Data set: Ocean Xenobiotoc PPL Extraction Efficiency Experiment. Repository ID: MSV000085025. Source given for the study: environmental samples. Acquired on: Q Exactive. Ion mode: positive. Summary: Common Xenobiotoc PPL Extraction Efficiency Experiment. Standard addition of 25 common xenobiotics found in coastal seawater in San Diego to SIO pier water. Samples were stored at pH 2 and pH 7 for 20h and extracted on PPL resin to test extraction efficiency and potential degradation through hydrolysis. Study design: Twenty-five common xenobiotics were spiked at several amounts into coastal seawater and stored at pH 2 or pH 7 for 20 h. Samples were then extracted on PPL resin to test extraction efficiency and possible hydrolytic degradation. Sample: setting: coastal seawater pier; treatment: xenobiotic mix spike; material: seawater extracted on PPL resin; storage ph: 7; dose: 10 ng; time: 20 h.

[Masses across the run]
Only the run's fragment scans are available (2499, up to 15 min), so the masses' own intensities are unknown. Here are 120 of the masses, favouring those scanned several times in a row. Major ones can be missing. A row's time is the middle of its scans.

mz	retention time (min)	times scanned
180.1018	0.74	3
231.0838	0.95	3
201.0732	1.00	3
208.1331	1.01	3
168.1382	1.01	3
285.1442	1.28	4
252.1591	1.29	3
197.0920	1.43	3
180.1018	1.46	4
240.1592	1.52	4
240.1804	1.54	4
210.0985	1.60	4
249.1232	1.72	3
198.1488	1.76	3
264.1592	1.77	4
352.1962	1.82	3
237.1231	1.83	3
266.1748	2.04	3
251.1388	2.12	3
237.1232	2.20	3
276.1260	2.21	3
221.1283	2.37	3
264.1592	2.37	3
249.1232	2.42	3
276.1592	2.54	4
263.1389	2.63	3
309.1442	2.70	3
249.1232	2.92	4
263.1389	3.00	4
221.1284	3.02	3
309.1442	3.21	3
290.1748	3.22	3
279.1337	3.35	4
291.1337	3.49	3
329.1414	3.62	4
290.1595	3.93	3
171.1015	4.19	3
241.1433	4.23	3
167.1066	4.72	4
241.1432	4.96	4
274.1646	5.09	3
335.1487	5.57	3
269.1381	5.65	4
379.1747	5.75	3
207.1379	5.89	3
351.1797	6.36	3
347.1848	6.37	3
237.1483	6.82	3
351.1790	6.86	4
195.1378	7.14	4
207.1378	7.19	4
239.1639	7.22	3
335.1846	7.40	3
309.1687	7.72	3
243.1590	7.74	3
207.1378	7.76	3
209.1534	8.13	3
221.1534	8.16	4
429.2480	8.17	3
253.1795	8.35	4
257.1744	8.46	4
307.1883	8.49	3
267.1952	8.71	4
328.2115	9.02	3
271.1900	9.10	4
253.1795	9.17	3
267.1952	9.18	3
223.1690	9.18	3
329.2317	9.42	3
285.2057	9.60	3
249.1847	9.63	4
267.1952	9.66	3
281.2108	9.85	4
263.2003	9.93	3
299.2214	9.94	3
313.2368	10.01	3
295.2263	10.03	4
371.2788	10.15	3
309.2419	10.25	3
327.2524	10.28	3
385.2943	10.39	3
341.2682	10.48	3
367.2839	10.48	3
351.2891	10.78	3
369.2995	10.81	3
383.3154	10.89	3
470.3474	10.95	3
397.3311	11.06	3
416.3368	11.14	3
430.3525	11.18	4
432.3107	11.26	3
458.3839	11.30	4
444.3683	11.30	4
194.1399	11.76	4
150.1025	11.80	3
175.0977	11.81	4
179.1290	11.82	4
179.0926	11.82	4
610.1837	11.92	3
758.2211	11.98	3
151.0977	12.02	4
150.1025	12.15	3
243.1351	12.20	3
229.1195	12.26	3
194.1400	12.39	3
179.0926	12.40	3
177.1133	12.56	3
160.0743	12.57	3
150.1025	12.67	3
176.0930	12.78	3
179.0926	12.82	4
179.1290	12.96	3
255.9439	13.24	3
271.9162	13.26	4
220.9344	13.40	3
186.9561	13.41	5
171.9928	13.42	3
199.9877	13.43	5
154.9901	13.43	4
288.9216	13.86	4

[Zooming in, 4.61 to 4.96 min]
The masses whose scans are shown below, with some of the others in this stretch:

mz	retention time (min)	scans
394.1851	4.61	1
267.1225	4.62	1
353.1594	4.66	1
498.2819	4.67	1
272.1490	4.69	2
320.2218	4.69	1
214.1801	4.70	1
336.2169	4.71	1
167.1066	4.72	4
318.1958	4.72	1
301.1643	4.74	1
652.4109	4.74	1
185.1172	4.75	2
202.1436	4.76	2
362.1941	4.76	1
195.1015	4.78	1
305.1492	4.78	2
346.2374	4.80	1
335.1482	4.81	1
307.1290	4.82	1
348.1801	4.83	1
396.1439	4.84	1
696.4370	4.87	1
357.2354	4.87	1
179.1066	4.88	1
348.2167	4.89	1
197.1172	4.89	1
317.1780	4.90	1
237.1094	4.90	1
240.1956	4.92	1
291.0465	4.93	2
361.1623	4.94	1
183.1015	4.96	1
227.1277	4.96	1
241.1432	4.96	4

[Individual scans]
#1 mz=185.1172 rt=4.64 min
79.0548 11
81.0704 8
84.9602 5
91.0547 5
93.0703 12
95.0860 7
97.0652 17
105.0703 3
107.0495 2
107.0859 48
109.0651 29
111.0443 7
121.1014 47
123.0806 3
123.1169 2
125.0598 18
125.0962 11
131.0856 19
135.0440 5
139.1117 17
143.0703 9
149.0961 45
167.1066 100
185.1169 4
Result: Ion formula C10H17O3+; adduct and structure open. (p = 1.00)

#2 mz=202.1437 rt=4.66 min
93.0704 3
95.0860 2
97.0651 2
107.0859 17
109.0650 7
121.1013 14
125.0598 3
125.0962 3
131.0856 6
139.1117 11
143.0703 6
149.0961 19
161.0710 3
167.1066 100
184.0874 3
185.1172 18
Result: Assigned ions: 185.1172 C10H17O3+, 167.1066 C10H15O2+, 149.0961 C10H13O+. Level 3: related to the [M+NH4]+ ion of gamma-Octanolactone, CCCCC1CCC(=O)O1, with +C2H2O (+42.0106 Da). So [M+NH4]+ of C10H16O3. The formula is firmer than the structure.

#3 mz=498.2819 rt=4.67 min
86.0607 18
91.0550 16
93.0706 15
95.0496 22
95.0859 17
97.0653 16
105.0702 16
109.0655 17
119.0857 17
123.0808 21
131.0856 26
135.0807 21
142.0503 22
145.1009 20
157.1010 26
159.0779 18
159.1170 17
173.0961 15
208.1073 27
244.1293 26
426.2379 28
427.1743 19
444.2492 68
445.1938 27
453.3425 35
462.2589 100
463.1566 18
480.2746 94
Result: Low-mass fragments fit 142.0503 C6H8NO3+, 135.0807 C9H11O+, 131.0856 C10H11+, 95.0496 C6H7O+, 86.0607 C4H8NO+.

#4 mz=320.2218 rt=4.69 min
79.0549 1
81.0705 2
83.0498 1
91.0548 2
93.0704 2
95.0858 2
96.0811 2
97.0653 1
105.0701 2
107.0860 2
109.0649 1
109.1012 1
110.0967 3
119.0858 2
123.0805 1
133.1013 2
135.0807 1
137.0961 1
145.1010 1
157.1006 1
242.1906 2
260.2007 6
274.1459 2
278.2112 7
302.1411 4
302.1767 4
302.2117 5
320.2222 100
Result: Assigned ions: 278.2112 C17H28NO2+, 260.2007 C17H26NO+. Ion formula C19H30NO3+; adduct and structure open. (p = 0.99).
Candidates for C19H29NO3 [M+H]+, with the chance of each:
- CC1CC2CN3C(CCC4(C)C5(C)CCCC34OC(=O)C5)(C1)O2 (0.19)
- something else (0.81)

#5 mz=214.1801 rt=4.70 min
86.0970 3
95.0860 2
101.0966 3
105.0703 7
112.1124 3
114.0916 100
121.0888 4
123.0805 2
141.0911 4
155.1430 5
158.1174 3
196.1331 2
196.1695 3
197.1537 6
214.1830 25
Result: Assigned product ions: 197.1537 C12H21O2+, 114.0916 C6H12NO+, 105.0703 C8H9+. Ion formula C12H24NO2+; adduct and structure open. (p = 0.99)

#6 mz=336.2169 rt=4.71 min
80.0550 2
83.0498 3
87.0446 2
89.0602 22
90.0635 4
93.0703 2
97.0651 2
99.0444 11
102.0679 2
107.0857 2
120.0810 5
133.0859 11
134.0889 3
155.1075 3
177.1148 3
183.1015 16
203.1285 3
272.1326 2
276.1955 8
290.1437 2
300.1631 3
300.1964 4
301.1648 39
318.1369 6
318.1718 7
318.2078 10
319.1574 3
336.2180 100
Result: Neutral losses: H2O to 318.2078, 2 H2O to 300.1964, C2H4O2 to 276.1955. Ion formula probably C19H30NO4+. (p = 0.72)

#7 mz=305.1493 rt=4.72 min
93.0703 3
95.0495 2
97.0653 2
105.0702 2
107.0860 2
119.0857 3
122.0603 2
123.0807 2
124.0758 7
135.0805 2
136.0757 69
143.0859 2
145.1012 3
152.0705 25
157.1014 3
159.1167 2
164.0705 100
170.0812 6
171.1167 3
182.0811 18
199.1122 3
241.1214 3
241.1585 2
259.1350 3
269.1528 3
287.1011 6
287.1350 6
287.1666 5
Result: Ion formula C16H21N2O4+; adduct and structure open. (p = 1.00) Class: Pyridines and derivatives.

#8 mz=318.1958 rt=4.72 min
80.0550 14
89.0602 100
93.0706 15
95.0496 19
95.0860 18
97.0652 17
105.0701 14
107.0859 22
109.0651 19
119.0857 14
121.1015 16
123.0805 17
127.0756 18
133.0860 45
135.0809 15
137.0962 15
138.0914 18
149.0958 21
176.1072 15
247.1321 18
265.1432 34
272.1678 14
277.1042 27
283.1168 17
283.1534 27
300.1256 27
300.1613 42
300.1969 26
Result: Low-mass fragments fit 138.0914 C8H12NO+, 109.0651 C7H9O+, 107.0859 C8H11+, 95.0496 C6H7O+, 89.0602 C4H9O2+.

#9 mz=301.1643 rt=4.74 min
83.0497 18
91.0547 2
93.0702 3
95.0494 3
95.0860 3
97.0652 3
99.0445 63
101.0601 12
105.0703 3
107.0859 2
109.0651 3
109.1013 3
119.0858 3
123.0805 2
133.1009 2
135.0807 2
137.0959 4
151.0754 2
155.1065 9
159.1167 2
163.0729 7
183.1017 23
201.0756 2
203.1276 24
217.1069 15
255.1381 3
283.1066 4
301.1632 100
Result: Neutral losses: C6H10O4 to 155.1065. Ranked ion formulas (unconfirmed): C15H25O6+ 0.85. Top candidate: [M+H]+ of C15H24O6. Under C15H25O6+: assigned ions: 203.1276 C10H19O4+, 183.1017 C10H15O3+, 99.0445 C5H7O2+, 83.0497 C5H7O+.

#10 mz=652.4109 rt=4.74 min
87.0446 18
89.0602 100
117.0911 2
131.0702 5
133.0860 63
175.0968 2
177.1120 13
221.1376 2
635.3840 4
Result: Peaks explained: 89.0602 C4H9O2+, 87.0446 C4H7O2+. Level 3: C28H58O15 | [M+NH4]+ | HO-PEG14-OH or isomer | OCCOCCOCCOCCOCCOCCOCCOCCOCCOCCOCCOCCOCCOCCO

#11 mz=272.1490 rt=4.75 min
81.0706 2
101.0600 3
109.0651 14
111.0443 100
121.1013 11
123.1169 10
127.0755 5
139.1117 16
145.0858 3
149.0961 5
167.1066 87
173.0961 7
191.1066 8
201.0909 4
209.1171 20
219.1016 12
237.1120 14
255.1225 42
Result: Likely formula C13H18O5 ([M+NH4]+, ion C13H22NO5+). (p = 0.98)

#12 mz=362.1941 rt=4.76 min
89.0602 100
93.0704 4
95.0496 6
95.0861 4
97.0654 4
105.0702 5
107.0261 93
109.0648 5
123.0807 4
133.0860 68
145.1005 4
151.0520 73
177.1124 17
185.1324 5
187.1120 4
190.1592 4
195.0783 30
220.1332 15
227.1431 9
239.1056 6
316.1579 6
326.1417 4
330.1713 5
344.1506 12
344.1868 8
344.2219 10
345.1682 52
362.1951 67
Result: Neutral losses: NH3 to 345.1682. Tentatively OCCOCCOCCOCCOCCOCCOCCCl (C14H29ClO7, [M+NH4]+). (p = 0.60). Class: Organooxygen compounds.
Candidates for C14H29ClO7 [M+NH4]+, with the chance of each:
- OCCOCCOCCOCCOCCOCCOCCCl (0.60)
- something else (0.40)

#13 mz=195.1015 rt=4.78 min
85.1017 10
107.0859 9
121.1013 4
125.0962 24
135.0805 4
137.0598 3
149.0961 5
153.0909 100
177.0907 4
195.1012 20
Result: Ion formula C11H15O3+; adduct and structure open. (p = 1.00)

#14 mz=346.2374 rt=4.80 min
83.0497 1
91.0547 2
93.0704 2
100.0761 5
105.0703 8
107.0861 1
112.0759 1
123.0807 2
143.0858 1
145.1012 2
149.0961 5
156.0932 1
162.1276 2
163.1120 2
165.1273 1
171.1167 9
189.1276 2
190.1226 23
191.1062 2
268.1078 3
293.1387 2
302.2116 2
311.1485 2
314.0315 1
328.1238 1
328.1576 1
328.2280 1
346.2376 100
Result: Fragments: 302.2116 C19H28NO2+, 190.1226 C12H16NO+, 171.1167 C13H15+, 149.0961 C10H13O+, 105.0703 C8H9+, 100.0761 C5H10NO+. Ion formula C21H32NO3+; adduct and structure open. (p = 0.99)

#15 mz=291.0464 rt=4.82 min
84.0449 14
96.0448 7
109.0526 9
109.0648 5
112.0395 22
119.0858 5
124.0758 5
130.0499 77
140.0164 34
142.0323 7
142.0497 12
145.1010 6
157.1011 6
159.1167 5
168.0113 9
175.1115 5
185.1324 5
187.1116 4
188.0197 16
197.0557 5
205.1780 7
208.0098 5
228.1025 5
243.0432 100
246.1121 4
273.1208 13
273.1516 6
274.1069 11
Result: Neutral losses: CH4S to 243.0432. Likely formula C10H14N2O4S2 ([M+H]+, ion C10H15N2O4S2+). (p = 0.71)

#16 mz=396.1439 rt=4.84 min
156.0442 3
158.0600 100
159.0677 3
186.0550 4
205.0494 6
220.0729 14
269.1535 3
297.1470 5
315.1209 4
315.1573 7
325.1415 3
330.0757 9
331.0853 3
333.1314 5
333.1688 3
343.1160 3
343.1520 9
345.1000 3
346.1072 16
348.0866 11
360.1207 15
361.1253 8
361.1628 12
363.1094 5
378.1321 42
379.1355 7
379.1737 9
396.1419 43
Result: Peaks explained: 348.0866 C20H14NO5+, 346.1072 C21H16NO4+, 205.0494 C11H9O4+, 158.0600 C10H8NO+. Likely formula C22H21NO6 ([M+H]+, ion C22H22NO6+). (p = 0.92)

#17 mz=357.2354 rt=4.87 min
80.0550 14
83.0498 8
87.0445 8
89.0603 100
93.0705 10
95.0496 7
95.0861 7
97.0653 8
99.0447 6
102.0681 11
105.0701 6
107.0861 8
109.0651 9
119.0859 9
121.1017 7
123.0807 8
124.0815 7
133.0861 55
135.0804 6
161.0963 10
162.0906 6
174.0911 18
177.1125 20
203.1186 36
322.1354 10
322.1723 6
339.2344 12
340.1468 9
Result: Low-mass fragments fit 119.0859 C9H11+, 109.0651 C7H9O+, 107.0861 C8H11+, 93.0705 C7H9+, 89.0603 C4H9O2+.

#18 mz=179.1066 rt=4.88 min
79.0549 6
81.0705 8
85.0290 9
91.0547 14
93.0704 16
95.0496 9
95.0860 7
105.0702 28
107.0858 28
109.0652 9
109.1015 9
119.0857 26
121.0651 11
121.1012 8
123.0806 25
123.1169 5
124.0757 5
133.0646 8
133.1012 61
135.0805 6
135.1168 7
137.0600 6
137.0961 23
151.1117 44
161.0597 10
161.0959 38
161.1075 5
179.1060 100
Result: Ion formula C11H15O2+; adduct and structure open. (p = 1.00)

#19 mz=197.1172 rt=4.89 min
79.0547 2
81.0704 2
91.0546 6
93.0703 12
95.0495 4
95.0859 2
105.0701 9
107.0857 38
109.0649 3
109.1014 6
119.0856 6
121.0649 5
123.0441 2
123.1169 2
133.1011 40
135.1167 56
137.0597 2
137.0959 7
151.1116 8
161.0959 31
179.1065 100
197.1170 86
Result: Assigned ions: 179.1065 C11H15O2+, 161.0959 C11H13O+, 135.1167 C10H15+, 107.0857 C8H11+. Putatively Loliolide (C11H16O3, [M+H]+): CC1(C)CC(O)CC2(C)OC(=O)C=C12

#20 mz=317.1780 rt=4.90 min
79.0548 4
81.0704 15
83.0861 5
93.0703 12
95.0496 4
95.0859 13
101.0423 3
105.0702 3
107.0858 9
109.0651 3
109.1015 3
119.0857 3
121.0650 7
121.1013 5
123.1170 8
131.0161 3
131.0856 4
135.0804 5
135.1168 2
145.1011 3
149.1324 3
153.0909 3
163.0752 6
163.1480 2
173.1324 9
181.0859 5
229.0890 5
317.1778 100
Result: Level 4: C16H28O4S | [M+H]+.

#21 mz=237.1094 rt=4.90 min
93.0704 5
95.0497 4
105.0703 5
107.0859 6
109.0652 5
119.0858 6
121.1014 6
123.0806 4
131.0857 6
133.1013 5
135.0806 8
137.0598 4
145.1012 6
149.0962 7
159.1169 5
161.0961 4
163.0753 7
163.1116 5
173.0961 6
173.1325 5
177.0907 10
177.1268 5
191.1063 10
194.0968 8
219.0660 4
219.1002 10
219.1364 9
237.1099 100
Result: Neutral losses: H2O to 219.1002. Peaks explained: 219.1002 C11H16NaO3+, 177.0907 C11H13O2+, 149.0962 C10H13O+, 135.0806 C9H11O+. Ion formula probably C11H18NaO4+. (p = 0.55)

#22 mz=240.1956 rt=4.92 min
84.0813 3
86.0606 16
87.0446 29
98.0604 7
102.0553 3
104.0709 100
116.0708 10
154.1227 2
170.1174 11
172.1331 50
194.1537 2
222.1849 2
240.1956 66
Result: Likely formula C14H25NO2 ([M+H]+, ion C14H26NO2+). (p = 0.93).
Candidates for C14H25NO2 [M+H]+, with the chance of each:
- CC(C)=CCN(CC=C(C)C)CCCC(=O)O (in silico) (0.11)
- something else (0.89)

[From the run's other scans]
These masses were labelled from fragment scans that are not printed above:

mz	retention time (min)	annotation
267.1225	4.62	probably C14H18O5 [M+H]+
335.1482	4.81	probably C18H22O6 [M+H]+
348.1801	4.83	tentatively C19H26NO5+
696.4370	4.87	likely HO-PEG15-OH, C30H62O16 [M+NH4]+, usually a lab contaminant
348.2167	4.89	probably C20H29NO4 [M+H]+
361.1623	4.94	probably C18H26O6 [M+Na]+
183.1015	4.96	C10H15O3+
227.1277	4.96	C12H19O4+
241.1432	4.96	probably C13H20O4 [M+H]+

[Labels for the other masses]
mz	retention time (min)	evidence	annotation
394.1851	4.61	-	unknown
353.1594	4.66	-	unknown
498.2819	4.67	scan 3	unknown
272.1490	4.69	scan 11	probably C13H18O5 [M+NH4]+
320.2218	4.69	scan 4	C19H30NO3+
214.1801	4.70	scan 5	C12H24NO2+
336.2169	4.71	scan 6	tentatively C19H30NO4+
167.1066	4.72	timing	probably [M+H-H2O]+ of the molecule that gives 202.1436 (C10H16O3)
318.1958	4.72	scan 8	unknown
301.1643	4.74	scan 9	unknown
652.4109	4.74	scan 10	tentatively HO-PEG14-OH or an isomer, C28H58O15 [M+NH4]+, usually a lab contaminant
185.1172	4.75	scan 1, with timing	probably [M+H]+ of the molecule that gives 202.1436 (C10H16O3)
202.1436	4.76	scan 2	probably C10H16O3 [M+NH4]+
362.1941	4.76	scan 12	tentatively OCCOCCOCCOCCOCCOCCOCCCl, C14H29ClO7 [M+NH4]+, usually a lab contaminant
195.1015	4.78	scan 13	C11H15O3+
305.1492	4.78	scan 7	C16H21N2O4+
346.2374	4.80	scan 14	C21H32NO3+
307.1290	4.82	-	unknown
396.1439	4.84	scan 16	probably C22H21NO6 [M+H]+
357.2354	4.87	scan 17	unknown
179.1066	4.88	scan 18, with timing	probably [M+H-H2O]+ of the molecule that gives 197.1172 (putatively Loliolide)
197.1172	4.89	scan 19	putatively Loliolide, C11H16O3 [M+H]+
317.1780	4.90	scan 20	probably C16H28O4S [M+H]+
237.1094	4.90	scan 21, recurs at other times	tentatively C11H18NaO4+ (perhaps background, or a peak's tail)
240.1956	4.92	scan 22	probably C14H25NO2 [M+H]+
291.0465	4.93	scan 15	probably C10H14N2O4S2 [M+H]+

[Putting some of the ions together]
- At 4.76 min, 3 masses probably come from one molecule, C10H16O3: 202.1436 [M+NH4]+, 185.1172 [M+H]+ and 167.1066 [M+H-H2O]+.
- At 4.89 min, 2 masses probably come from one molecule, putatively Loliolide (C11H16O3): 197.1172 [M+H]+ and 179.1066 [M+H-H2O]+.